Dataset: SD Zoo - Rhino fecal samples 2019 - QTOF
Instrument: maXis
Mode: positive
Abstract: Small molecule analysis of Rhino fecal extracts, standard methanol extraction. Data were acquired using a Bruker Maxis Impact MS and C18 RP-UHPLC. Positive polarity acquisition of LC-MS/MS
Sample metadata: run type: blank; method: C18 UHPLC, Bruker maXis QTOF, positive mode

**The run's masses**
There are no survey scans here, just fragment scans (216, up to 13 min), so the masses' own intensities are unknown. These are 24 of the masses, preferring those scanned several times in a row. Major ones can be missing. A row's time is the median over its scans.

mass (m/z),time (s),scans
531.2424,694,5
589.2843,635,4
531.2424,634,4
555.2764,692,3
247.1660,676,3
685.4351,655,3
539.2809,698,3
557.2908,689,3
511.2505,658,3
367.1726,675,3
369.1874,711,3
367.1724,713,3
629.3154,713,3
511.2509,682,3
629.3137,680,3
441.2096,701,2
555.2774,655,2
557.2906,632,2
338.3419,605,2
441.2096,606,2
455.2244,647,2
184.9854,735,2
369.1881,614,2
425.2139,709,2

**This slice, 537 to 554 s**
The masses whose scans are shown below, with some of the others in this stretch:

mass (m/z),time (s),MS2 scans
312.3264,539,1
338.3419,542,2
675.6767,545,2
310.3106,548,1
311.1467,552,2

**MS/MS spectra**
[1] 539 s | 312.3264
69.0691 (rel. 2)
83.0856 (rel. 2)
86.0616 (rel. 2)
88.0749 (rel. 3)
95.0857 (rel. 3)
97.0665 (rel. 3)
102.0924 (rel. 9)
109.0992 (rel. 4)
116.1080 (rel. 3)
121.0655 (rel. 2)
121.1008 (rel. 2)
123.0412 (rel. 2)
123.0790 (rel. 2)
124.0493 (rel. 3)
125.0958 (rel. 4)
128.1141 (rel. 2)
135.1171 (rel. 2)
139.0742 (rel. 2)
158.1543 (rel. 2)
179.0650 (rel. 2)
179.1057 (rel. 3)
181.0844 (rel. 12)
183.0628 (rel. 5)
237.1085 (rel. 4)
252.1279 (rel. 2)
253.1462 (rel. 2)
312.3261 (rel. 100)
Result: Best ion formula, uncertain: C20H42NO+. A better scan would help confirm this.

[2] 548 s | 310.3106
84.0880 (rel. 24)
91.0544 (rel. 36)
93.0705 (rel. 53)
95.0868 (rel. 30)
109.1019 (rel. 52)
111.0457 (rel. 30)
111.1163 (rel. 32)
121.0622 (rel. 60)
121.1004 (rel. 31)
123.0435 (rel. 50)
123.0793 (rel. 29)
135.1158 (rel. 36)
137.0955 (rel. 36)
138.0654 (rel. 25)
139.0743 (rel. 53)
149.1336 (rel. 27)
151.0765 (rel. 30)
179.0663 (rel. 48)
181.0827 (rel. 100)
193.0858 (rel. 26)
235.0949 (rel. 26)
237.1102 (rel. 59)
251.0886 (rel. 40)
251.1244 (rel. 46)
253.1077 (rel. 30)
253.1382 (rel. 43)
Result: Best ion formula, uncertain: C20H40NO+. A better scan would help confirm this. Much of the strong signal is not assigned to this ion.

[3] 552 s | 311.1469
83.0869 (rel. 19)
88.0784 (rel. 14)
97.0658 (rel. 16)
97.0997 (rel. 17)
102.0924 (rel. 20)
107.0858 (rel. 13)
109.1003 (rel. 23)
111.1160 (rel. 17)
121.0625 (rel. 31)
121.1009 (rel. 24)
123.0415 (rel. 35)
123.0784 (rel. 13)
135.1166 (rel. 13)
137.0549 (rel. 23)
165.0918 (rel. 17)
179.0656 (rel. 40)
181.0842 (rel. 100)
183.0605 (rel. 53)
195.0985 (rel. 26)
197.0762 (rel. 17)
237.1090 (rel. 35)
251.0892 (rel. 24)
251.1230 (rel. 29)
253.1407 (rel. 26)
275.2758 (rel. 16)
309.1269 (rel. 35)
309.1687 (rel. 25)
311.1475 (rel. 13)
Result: Best ion formula, uncertain: C14H24NaO6+. A better scan would help confirm this. Estimated probability 0.83.
Assigned peaks: 83.0869 C6H11+; 97.0658 C6H9O+; 107.0858 C8H11+; 109.1003 C8H13+; 111.1160 C8H15+; 121.1009 C9H13+; 123.0784 C6H12NaO+; 135.1166 C10H15+; 165.0918 C10H13O2+

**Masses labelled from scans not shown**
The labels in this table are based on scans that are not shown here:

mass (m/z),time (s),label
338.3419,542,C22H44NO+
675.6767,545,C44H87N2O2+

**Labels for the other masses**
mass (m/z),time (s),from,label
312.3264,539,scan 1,tentatively C20H42NO+
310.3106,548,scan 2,tentatively C20H40NO+ (the spectrum may be mixed)
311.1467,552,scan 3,tentatively C14H24NaO6+